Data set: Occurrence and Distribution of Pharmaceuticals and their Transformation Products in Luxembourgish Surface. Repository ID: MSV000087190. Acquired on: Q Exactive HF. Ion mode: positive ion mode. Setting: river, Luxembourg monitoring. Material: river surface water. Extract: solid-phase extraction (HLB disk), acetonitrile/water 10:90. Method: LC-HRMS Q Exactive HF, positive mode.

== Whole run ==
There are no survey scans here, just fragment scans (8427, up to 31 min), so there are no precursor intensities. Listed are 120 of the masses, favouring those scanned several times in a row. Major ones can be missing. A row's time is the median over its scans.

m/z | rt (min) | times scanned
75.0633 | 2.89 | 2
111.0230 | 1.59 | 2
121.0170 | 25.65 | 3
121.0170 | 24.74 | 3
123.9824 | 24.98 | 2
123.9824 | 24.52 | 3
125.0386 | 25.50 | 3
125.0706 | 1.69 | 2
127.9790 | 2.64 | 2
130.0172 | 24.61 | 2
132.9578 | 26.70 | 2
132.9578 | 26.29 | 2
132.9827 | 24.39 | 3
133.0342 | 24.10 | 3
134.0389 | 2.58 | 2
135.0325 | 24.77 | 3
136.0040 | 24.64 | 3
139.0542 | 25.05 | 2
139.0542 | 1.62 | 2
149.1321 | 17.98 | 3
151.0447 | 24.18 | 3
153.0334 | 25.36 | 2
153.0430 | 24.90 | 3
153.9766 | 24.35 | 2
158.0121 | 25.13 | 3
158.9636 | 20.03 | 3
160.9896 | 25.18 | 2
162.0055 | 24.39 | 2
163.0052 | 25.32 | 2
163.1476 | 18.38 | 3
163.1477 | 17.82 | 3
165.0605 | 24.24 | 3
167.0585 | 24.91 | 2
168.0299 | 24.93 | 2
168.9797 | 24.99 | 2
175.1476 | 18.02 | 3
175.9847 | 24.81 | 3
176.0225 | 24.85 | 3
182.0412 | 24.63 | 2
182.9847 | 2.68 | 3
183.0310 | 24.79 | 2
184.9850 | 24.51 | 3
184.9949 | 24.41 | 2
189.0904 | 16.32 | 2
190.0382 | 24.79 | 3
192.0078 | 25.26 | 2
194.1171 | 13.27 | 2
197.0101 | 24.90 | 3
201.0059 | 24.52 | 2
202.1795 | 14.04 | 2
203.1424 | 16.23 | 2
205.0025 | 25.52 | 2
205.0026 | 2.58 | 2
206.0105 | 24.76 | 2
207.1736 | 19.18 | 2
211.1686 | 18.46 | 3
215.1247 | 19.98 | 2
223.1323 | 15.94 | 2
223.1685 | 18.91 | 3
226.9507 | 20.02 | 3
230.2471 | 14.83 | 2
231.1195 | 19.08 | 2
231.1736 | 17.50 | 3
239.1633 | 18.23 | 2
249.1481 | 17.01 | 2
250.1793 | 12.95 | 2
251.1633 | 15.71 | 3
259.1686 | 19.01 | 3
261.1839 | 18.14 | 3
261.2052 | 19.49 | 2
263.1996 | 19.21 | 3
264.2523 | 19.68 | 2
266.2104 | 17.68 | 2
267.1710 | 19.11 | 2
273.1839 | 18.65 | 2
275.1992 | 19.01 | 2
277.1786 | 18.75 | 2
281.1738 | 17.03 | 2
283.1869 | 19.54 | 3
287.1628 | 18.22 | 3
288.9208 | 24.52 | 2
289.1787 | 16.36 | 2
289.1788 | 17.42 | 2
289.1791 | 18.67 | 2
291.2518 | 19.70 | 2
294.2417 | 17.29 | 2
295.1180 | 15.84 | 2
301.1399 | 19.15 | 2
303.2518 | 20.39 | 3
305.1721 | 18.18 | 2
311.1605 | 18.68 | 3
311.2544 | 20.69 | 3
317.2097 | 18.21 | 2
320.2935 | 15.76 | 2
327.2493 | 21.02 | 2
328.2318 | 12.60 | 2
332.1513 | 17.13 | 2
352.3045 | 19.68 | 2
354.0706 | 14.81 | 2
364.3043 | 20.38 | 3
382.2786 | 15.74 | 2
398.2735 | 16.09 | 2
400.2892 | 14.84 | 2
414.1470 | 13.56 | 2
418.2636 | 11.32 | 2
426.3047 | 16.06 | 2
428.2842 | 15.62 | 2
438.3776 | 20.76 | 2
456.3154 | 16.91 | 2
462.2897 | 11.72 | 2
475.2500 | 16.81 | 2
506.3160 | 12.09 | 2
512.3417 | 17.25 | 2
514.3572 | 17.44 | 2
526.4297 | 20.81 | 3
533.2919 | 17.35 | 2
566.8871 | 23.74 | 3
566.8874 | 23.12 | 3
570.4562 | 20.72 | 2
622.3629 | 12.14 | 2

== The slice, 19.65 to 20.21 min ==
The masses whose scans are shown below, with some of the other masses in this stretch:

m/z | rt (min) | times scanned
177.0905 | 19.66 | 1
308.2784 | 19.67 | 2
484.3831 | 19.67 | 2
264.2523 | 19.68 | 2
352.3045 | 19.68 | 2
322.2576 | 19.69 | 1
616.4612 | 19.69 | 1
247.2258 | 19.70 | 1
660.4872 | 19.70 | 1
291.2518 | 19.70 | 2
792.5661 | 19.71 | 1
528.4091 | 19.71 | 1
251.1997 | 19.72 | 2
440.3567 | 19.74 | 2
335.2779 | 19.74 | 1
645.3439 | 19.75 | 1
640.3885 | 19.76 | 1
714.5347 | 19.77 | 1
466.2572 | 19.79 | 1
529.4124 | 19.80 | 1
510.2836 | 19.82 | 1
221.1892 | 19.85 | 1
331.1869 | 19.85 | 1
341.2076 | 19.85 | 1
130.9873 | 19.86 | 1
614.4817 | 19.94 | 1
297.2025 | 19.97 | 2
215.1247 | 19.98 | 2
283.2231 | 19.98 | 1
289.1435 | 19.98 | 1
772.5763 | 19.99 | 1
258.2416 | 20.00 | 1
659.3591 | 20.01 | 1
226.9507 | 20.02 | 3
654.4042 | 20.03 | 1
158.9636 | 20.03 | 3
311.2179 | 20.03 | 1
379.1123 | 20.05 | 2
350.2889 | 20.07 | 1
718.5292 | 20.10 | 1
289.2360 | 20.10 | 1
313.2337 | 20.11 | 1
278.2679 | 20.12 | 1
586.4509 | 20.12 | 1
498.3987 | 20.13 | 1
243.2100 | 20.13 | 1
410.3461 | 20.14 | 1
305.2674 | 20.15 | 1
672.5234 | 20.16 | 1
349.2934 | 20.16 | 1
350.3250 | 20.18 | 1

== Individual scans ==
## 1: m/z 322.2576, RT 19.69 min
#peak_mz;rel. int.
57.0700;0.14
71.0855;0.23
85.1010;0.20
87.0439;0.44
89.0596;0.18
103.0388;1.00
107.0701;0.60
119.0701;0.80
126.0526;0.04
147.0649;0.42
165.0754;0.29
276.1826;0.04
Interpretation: C16H36NO5+; most likely C16H32O5 as [M+NH4]+. No structure assigned.
Peaks:
  165.0754 C6H13O5+ (C10H23N lost)
  147.0649 C6H11O4+
  119.0701 C5H11O3+
  107.0701 C4H11O3+
  103.0388 C4H7O3+
  89.0596 C4H9O2+
  87.0439 C4H7O2+
  85.1010 C6H13+
  71.0855 C5H11+
  57.0700 C4H9+
Chance of each structure for C16H32O5 [M+NH4]+:
  0.13 2-[2-(2-decoxyethoxy)ethoxy]acetic acid, CCCCCCCCCCOCCOCCOCC(=O)O (in silico)
  0.87 something else

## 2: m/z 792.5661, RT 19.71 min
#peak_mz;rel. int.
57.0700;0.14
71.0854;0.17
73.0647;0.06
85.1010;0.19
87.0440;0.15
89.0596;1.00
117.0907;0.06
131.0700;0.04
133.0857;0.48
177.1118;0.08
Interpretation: [M+NH4]+ of C38H78O15; probably CCCCCCCCCCOCCOCCOCCOCCOCCOCCOCCOCCOCCOCCOCCOCCOCCOCCO or a near isomer. Class: Organooxygen compounds.
Peaks:
  177.1118 C8H17O4+
  133.0857 C6H13O3+
  117.0907 C6H13O2+
  89.0596 C4H9O2+
  87.0440 C4H7O2+
  85.1010 C6H13+
  73.0647 C4H9O+
  71.0854 C5H11+
  57.0700 C4H9+

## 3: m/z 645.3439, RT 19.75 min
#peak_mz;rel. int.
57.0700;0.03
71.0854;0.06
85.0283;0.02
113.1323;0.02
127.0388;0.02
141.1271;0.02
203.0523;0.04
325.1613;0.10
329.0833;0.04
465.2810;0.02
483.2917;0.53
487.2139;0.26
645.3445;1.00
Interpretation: C30H54NaO13+; most likely C30H54O13 as [M+Na]+. No structure assigned. Class: Saccharolipids.
Peaks:
  645.3445 C30H54NaO13+ precursor
  487.2139 C21H36NaO11+ (C9H18O2 lost)
  483.2917 C24H44NaO8+ (C6H10O5 lost)
  465.2810 C24H42NaO7+ (C6H12O6 lost)
  329.0833 C12H18NaO9+
  325.1613 C15H26NaO6+
  203.0523 C6H12NaO6+
  127.0388 C6H7O3+
  85.0283 C4H5O2+
  71.0854 C5H11+
  57.0700 C4H9+

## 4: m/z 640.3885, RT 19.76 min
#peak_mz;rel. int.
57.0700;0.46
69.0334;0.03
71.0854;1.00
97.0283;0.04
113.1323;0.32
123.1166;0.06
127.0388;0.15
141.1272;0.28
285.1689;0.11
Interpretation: Comes out with scan 3, and the two masses fit one molecule, C30H54O13, as [M+Na]+ there and [M+NH4]+ here. The ion is then C30H58NO13+.
Peaks:
  285.1689 C15H25O5+
  141.1272 C9H17O+
  127.0388 C6H7O3+
  123.1166 C9H15+
  113.1323 C8H17+
  71.0854 C5H11+
  57.0700 C4H9+

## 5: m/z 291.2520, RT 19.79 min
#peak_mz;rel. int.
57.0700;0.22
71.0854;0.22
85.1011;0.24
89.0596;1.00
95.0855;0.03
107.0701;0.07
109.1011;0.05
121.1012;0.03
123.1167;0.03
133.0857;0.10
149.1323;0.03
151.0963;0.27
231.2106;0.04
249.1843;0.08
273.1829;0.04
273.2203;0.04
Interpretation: C16H35O4+; most likely C16H34O4 as [M+H]+. No structure assigned. Class: Organooxygen compounds.
Peaks:
  151.0963 C6H15O4+ (C10H20 lost)
  109.1011 C8H13+
  107.0701 C4H11O3+ (C12H24O lost)
  85.1011 C6H13+
  71.0854 C5H11+
  57.0700 C4H9+

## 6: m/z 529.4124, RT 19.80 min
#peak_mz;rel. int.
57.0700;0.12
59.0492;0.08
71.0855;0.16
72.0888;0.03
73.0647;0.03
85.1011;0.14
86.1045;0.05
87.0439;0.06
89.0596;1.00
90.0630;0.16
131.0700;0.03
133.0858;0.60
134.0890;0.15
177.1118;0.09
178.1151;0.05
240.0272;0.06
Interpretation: C26H58NO9+; most likely C26H54O9 as [M+NH4]+. No structure assigned. The selected precursor is its M+1 isotope peak.

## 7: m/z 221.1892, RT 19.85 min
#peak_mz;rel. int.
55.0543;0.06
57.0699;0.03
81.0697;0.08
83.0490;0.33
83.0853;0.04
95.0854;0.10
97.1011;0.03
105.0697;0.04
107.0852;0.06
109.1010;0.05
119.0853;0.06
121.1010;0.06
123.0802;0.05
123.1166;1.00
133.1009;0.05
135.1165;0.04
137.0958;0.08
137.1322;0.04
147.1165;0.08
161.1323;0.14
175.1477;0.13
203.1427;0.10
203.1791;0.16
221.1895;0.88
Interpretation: C15H25O+; most likely C15H24O as [M+H]+. No structure assigned.
Peaks:
  221.1895 C15H25O+ precursor
  203.1791 C15H23+ (H2O lost)
  175.1477 C13H19+ (C2H6O lost)
  161.1323 C12H17+ (C3H8O lost)
  147.1165 C11H15+ (C4H10O lost)
  137.0958 C9H13O+ (C6H12 lost)
  135.1165 C10H15+ (C5H10O lost)
  133.1009 C10H13+ (C5H12O lost)
  123.1166 C9H15+ (C6H10O lost)
  123.0802 C8H11O+ (C7H14 lost)
  121.1010 C9H13+ (C6H12O lost)
  119.0853 C9H11+ (C6H14O lost)
  109.1010 C8H13+ (C7H12O lost)
  107.0852 C8H11+ (C7H14O lost)
  105.0697 C8H9+ (C7H16O lost)
  95.0854 C7H11+ (C8H14O lost)
  83.0853 C6H11+ (C9H14O lost)
  83.0490 C5H7O+ (C10H18 lost)
  81.0697 C6H9+ (C9H16O lost)
  55.0543 C4H7+ (C11H18O lost)
Chance of each structure for C15H24O [M+H]+:
  0.05 2-methyl-6-(4-methylcyclohexen-1-yl)hept-2-en-4-one, CC(C)=CC(=O)CC(C)C1=CCC(C)CC1
  0.04 CC(C)=CC(=O)CC1C=C(C)CCC1(C)C
  0.04 b-Caryophyllene oxide, C=C1CCC2OC2(C)CCC2C1CC2(C)C
  0.87 something else

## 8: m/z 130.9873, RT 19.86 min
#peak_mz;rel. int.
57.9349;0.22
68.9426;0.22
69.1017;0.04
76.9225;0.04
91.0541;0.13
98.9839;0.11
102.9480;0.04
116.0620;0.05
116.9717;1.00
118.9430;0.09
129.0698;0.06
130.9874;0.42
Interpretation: Reads as inorganic or metal-containing ion.

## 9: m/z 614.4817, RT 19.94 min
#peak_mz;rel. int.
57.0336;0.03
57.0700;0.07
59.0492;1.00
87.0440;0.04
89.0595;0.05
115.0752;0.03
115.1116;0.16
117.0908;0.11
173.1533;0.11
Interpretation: C31H68NO10+; most likely C31H64O10 as [M+NH4]+. No structure assigned. Class: Organooxygen compounds.
Peaks:
  173.1533 C10H21O2+
  117.0908 C6H13O2+
  115.1116 C7H15O+
  89.0595 C4H9O2+
  59.0492 C3H7O+
  57.0700 C4H9+
Chance of each structure for C31H64O10 [M+NH4]+:
  0.46 CCCCOCC(C)OCC(C)OCC(C)OCC(C)OCC(C)OCC(C)OCC(C)OCC(C)OCC(C)O
  0.09 CCCCOC(C)COC(C)COC(C)COC(C)COC(C)COC(C)COC(C)COC(C)COC(C)CO
  0.45 something else

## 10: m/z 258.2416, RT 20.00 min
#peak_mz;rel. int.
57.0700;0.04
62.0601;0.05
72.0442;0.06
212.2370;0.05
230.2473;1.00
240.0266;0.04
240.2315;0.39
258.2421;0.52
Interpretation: C15H32NO2+; most likely C15H31NO2 as [M+H]+. No structure assigned.
Peaks:
  258.2421 C15H32NO2+ precursor
  240.2315 C15H30NO+ (H2O lost)
  230.2473 C14H32NO+ (CO lost)
  212.2370 C14H30N+ (CH2O2 lost)
  72.0442 C3H6NO+ (C12H26O lost)
  62.0601 C2H8NO+ (C13H24O lost)

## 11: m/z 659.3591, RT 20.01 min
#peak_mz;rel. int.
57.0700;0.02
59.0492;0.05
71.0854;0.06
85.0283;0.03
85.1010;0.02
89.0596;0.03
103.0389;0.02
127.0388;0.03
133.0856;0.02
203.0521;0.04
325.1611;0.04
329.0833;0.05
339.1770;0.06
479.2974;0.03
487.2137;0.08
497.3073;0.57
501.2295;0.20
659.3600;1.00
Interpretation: C31H56NaO13+; most likely C31H56O13 as [M+Na]+. No structure assigned. Class: Saccharolipids.
Peaks:
  659.3600 C31H56NaO13+ precursor
  501.2295 C22H38NaO11+ (C9H18O2 lost)
  497.3073 C25H46NaO8+ (C6H10O5 lost)
  487.2137 C21H36NaO11+ (C10H20O2 lost)
  479.2974 C25H44NaO7+ (C6H12O6 lost)
  339.1770 C16H28NaO6+
  329.0833 C12H18NaO9+
  325.1611 C15H26NaO6+
  203.0521 C6H12NaO6+
  127.0388 C6H7O3+
  89.0596 C4H9O2+
  85.0283 C4H5O2+
  71.0854 C5H11+
  59.0492 C3H7O+

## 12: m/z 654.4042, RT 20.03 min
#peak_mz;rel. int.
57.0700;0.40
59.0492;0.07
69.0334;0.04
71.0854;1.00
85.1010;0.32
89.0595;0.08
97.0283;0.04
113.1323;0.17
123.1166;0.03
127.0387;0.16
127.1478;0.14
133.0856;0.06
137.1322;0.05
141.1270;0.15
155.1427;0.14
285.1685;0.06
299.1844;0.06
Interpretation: Elutes with scan 11, and the two masses fit one molecule, C31H56O13, as [M+Na]+ there and [M+NH4]+ here. That would make the ion C31H60NO13+.
Peaks:
  299.1844 C16H27O5+
  285.1685 C15H25O5+
  155.1427 C10H19O+
  141.1270 C9H17O+
  137.1322 C10H17+
  133.0856 C6H13O3+
  127.1478 C9H19+
  127.0387 C6H7O3+
  113.1323 C8H17+
  97.0283 C5H5O2+
  89.0595 C4H9O2+
  85.1010 C6H13+
  71.0854 C5H11+
  69.0334 C4H5O+
  59.0492 C3H7O+
  57.0700 C4H9+

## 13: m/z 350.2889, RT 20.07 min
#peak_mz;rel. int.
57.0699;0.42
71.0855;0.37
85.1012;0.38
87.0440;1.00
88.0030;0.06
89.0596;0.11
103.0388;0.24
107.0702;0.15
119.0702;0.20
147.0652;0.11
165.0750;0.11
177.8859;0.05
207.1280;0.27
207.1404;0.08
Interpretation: Best ion formula, uncertain: C18H40NO5+.
Peaks:
  165.0750 C6H13O5+ (C12H27N lost)
  147.0652 C6H11O4+
  119.0702 C5H11O3+
  107.0702 C4H11O3+
  103.0388 C4H7O3+
  87.0440 C4H7O2+
  85.1012 C6H13+
  71.0855 C5H11+
  57.0699 C4H9+
Chance of each structure for C18H36O5 [M+NH4]+:
  0.06 2-[2-(2-hydroxyethoxy)ethoxy]ethyl dodecanoate, CCCCCCCCCCCC(=O)OCCOCCOCCO
  0.03 4-[2-(2-decoxyethoxy)ethoxy]butanoic acid, CCCCCCCCCCOCCOCCOCCCC(=O)O
  0.03 2-[2-(2-decoxyethoxy)ethoxy]ethyl acetate, CCCCCCCCCCOCCOCCOCCOC(C)=O (in silico)
  0.88 something else

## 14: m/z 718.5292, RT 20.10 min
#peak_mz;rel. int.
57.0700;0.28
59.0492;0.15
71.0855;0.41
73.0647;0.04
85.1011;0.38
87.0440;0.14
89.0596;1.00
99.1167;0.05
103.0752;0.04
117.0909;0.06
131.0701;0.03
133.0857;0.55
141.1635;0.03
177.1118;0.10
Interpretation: C35H76NO13+; most likely C35H72O13 as [M+NH4]+. No structure assigned. Class: Organooxygen compounds.
Peaks:
  177.1118 C8H17O4+
  133.0857 C6H13O3+
  117.0909 C6H13O2+
  103.0752 C5H11O2+
  99.1167 C7H15+
  89.0596 C4H9O2+
  87.0440 C4H7O2+
  85.1011 C6H13+
  71.0855 C5H11+
  59.0492 C3H7O+
  57.0700 C4H9+
Chance of each structure for C35H72O13 [M+NH4]+:
  0.48 CCCCCCCCCCCOCCOCCOCCOCCOCCOCCOCCOCCOCCOCCOCCOCCO
  0.52 something else

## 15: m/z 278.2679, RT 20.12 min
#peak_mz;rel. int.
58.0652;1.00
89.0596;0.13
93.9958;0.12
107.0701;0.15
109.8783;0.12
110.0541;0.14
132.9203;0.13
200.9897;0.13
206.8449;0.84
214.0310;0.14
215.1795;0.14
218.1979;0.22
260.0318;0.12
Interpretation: Fragments with one fitting formula: 107.0701 C4H11O3+, 58.0652 C3H8N+.

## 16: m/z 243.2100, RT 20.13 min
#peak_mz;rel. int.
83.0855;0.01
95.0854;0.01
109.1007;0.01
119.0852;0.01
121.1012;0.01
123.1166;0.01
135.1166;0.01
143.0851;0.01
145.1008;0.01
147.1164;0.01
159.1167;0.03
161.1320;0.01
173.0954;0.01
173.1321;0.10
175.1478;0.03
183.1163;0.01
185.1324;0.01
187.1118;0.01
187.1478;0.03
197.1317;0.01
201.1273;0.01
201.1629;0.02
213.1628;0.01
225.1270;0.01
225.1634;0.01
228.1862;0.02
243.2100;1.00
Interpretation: The ion is C18H27+.
Peaks:
  243.2100 C18H27+ precursor
  228.1862 C17H24+•
  213.1628 C16H21+ (C2H6 lost)
  201.1629 C15H21+ (C3H6 lost)
  187.1478 C14H19+ (C4H8 lost)
  185.1324 C14H17+ (C4H10 lost)
  175.1478 C13H19+ (C5H8 lost)
  173.1321 C13H17+ (C5H10 lost)
  161.1320 C12H17+ (C6H10 lost)
  159.1167 C12H15+ (C6H12 lost)
  147.1164 C11H15+ (C7H12 lost)
  145.1008 C11H13+ (C7H14 lost)
  143.0851 C11H11+ (C7H16 lost)
  135.1166 C10H15+ (C8H12 lost)
  123.1166 C9H15+ (C9H12 lost)
  121.1012 C9H13+ (C9H14 lost)
  119.0852 C9H11+ (C9H16 lost)
  109.1007 C8H13+ (C10H14 lost)
  95.0854 C7H11+ (C11H16 lost)
  83.0855 C6H11+ (C12H16 lost)

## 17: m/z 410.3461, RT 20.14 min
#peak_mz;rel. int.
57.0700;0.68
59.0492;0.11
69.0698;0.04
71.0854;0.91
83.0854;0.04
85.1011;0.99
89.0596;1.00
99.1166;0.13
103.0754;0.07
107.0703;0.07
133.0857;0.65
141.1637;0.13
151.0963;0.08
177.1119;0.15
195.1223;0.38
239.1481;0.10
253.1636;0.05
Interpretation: C21H48NO6+; most likely C21H44O6 as [M+NH4]+. No structure assigned. Class: Organooxygen compounds.
Peaks:
  253.1636 C11H25O6+ (C10H23N lost)
  239.1481 C10H23O6+ (C11H25N lost)
  195.1223 C8H19O5+
  151.0963 C6H15O4+
  141.1637 C10H21+
  107.0703 C4H11O3+
  103.0754 C5H11O2+
  99.1166 C7H15+
  85.1011 C6H13+
  71.0854 C5H11+
  69.0698 C5H9+
  59.0492 C3H7O+
  57.0700 C4H9+

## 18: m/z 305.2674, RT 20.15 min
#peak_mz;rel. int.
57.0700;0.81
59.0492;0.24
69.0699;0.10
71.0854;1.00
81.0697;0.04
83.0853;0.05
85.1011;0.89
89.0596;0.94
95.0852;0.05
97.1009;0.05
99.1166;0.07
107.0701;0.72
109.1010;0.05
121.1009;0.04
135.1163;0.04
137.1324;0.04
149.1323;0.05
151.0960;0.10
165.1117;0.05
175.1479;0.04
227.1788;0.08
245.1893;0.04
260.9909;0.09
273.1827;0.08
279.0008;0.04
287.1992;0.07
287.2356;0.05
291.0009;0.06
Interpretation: [M+H]+ of C17H36O4; a weak lead is 2-[2-(2-undecoxyethoxy)ethoxy]ethanol, CCCCCCCCCCCOCCOCCOCCO or something close to it. Class: Organooxygen compounds.
Peaks:
  165.1117 C7H17O4+ (C10H20 lost)
  151.0960 C6H15O4+ (C11H22 lost)
  149.1323 C11H17+
  137.1324 C10H17+
  135.1163 C10H15+
  109.1010 C8H13+
  107.0701 C4H11O3+ (C13H26O lost)
  99.1166 C7H15+
  97.1009 C7H13+
  95.0852 C7H11+
  85.1011 C6H13+
  83.0853 C6H11+
  81.0697 C6H9+
  71.0854 C5H11+
  69.0699 C5H9+
  59.0492 C3H7O+
  57.0700 C4H9+
Chance of each structure for C17H36O4 [M+H]+:
  0.30 2-[2-(2-undecoxyethoxy)ethoxy]ethanol, CCCCCCCCCCCOCCOCCOCCO
  0.03 2-[2-[2-(8-methyldecoxy)ethoxy]ethoxy]ethanol, CCC(C)CCCCCCCOCCOCCOCCO
  0.67 something else

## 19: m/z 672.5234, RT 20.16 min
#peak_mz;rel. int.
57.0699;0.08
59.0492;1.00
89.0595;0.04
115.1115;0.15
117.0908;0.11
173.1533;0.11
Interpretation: C34H74NO11+; most likely C34H70O11 as [M+NH4]+. No structure assigned. Class: Organooxygen compounds.
Peaks:
  173.1533 C10H21O2+
  117.0908 C6H13O2+
  115.1115 C7H15O+
  59.0492 C3H7O+
  57.0699 C4H9+
Chance of each structure for C34H70O11 [M+NH4]+:
  0.20 CCCCOC(C)COC(C)COC(C)COC(C)COC(C)COC(C)COC(C)COC(C)COC(C)COC(C)CO
  0.18 CCCCOCC(C)OCC(C)OCC(C)OCC(C)OCC(C)OCC(C)OCC(C)OCC(C)OCC(C)OCC(C)O (in silico)
  0.62 something else

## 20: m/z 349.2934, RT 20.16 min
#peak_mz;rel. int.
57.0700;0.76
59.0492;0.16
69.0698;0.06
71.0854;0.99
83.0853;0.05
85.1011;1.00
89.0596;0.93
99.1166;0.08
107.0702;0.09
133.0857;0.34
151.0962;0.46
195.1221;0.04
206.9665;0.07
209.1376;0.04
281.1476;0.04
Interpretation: [M+H]+ of C19H40O5; a weak lead is 2-[2-[2-(2-undecoxyethoxy)ethoxy]ethoxy]ethanol, CCCCCCCCCCCOCCOCCOCCOCCO or something close to it. Class: Organooxygen compounds.
Peaks:
  195.1221 C8H19O5+ (C11H22 lost)
  151.0962 C6H15O4+ (C13H26O lost)
  107.0702 C4H11O3+
  99.1166 C7H15+
  85.1011 C6H13+
  83.0853 C6H11+
  71.0854 C5H11+
  69.0698 C5H9+
  59.0492 C3H7O+
  57.0700 C4H9+

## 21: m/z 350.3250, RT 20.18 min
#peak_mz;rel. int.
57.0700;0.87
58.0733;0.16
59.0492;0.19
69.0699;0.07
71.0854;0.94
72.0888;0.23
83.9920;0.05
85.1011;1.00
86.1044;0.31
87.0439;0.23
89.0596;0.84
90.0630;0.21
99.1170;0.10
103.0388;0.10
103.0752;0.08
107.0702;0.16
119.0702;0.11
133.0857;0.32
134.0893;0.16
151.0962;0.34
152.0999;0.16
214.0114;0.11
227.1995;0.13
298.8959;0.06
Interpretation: [M+NH4]+ of C19H40O4; a weak lead is 2-[2-(2-tridecoxyethoxy)ethoxy]ethanol, CCCCCCCCCCCCCOCCOCCOCCO or something close to it. Class: Organooxygen compounds.
Peaks:
  151.0962 C6H15O4+ (C13H29N lost)
  119.0702 C5H11O3+
  107.0702 C4H11O3+
  103.0752 C5H11O2+
  103.0388 C4H7O3+
  99.1170 C7H15+
  87.0439 C4H7O2+
  85.1011 C6H13+
  71.0854 C5H11+
  69.0699 C5H9+
  59.0492 C3H7O+
  57.0700 C4H9+

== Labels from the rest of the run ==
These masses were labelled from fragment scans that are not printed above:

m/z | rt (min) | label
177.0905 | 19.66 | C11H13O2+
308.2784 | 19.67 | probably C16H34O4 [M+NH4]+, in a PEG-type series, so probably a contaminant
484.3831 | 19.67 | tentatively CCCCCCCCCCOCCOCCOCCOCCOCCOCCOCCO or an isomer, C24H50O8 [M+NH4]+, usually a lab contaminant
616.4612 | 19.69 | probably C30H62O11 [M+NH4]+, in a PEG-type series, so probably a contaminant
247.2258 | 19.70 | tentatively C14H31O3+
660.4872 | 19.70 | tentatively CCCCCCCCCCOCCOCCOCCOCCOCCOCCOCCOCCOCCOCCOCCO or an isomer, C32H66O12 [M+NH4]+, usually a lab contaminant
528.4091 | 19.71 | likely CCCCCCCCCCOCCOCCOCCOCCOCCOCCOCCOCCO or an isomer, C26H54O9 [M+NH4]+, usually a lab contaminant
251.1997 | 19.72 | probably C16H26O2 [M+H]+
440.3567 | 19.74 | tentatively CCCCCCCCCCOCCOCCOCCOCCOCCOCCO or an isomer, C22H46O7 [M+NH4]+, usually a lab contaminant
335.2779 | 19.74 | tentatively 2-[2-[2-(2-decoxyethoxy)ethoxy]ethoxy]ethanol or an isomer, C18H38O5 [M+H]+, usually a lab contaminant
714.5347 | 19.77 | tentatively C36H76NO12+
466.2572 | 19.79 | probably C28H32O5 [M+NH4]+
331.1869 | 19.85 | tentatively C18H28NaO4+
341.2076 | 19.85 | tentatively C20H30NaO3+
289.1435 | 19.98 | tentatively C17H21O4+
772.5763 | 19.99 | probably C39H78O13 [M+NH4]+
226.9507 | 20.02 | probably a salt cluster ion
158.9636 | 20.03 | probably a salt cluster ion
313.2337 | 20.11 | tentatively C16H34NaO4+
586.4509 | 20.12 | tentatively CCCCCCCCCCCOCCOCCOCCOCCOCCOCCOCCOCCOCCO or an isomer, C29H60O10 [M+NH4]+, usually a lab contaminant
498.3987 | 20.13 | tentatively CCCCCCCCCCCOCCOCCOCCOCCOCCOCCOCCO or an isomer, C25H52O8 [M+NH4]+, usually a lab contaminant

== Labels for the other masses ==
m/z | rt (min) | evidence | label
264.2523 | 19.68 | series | likely an ethoxylated polymer, one of a series 44.026 Da apart in neutral mass
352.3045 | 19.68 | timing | probably [M+NH4]+ of the molecule that gives 335.2779 (C18H38O5), usually a lab contaminant
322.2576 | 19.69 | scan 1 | probably C16H32O5 [M+NH4]+
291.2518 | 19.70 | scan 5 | probably C16H34O4 [M+H]+
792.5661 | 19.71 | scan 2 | likely CCCCCCCCCCOCCOCCOCCOCCOCCOCCOCCOCCOCCOCCOCCOCCOCCOCCO or an isomer, C38H78O15 [M+NH4]+, usually a lab contaminant
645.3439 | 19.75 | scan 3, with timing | probably [M+Na]+ of the molecule that gives 640.3885 (C30H54O13)
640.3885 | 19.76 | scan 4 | probably C30H54O13 [M+NH4]+
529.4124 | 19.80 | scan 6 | perhaps an isotope peak of C26H58NO9+
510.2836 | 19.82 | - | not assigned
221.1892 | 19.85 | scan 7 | probably C15H24O [M+H]+
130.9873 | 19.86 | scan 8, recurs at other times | probably an inorganic or metal-containing ion (perhaps background, or a peak's tail)
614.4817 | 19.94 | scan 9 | probably C31H64O10 [M+NH4]+, in a PEG-type series, so probably a contaminant
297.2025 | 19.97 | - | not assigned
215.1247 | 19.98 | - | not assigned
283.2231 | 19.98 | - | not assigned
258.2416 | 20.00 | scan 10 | probably C15H31NO2 [M+H]+
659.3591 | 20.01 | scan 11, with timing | probably [M+Na]+ of the molecule that gives 654.4042 (C31H56O13)
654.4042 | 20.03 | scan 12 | probably C31H56O13 [M+NH4]+
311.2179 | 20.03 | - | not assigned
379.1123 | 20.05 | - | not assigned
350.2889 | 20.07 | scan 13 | tentatively C18H40NO5+
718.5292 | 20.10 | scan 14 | probably C35H72O13 [M+NH4]+, in a PEG-type series, so probably a contaminant
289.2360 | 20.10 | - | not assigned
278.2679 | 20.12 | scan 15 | not assigned
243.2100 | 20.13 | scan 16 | C18H27+
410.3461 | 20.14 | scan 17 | probably C21H44O6 [M+NH4]+, in a PEG-type series, so probably a contaminant
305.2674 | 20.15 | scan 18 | tentatively 2-[2-(2-undecoxyethoxy)ethoxy]ethanol or an isomer, C17H36O4 [M+H]+, usually a lab contaminant
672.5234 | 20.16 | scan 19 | probably C34H70O11 [M+NH4]+
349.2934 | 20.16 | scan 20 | tentatively 2-[2-[2-(2-undecoxyethoxy)ethoxy]ethoxy]ethanol or an isomer, C19H40O5 [M+H]+, usually a lab contaminant
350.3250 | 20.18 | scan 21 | tentatively 2-[2-(2-tridecoxyethoxy)ethoxy]ethanol or an isomer, C19H40O4 [M+NH4]+, usually a lab contaminant

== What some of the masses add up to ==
- At 19.74 min, 2 masses probably come from one molecule, tentatively 2-[2-[2-(2-decoxyethoxy)ethoxy]ethoxy]ethanol or an isomer (C18H38O5), usually a lab contaminant: 335.2779 [M+H]+ and 352.3045 [M+NH4]+.
- At 19.76 min, 2 masses probably come from one molecule, C30H54O13: 640.3885 [M+NH4]+ and 645.3439 [M+Na]+.
- At 20.03 min, 2 masses probably come from one molecule, C31H56O13: 654.4042 [M+NH4]+ and 659.3591 [M+Na]+.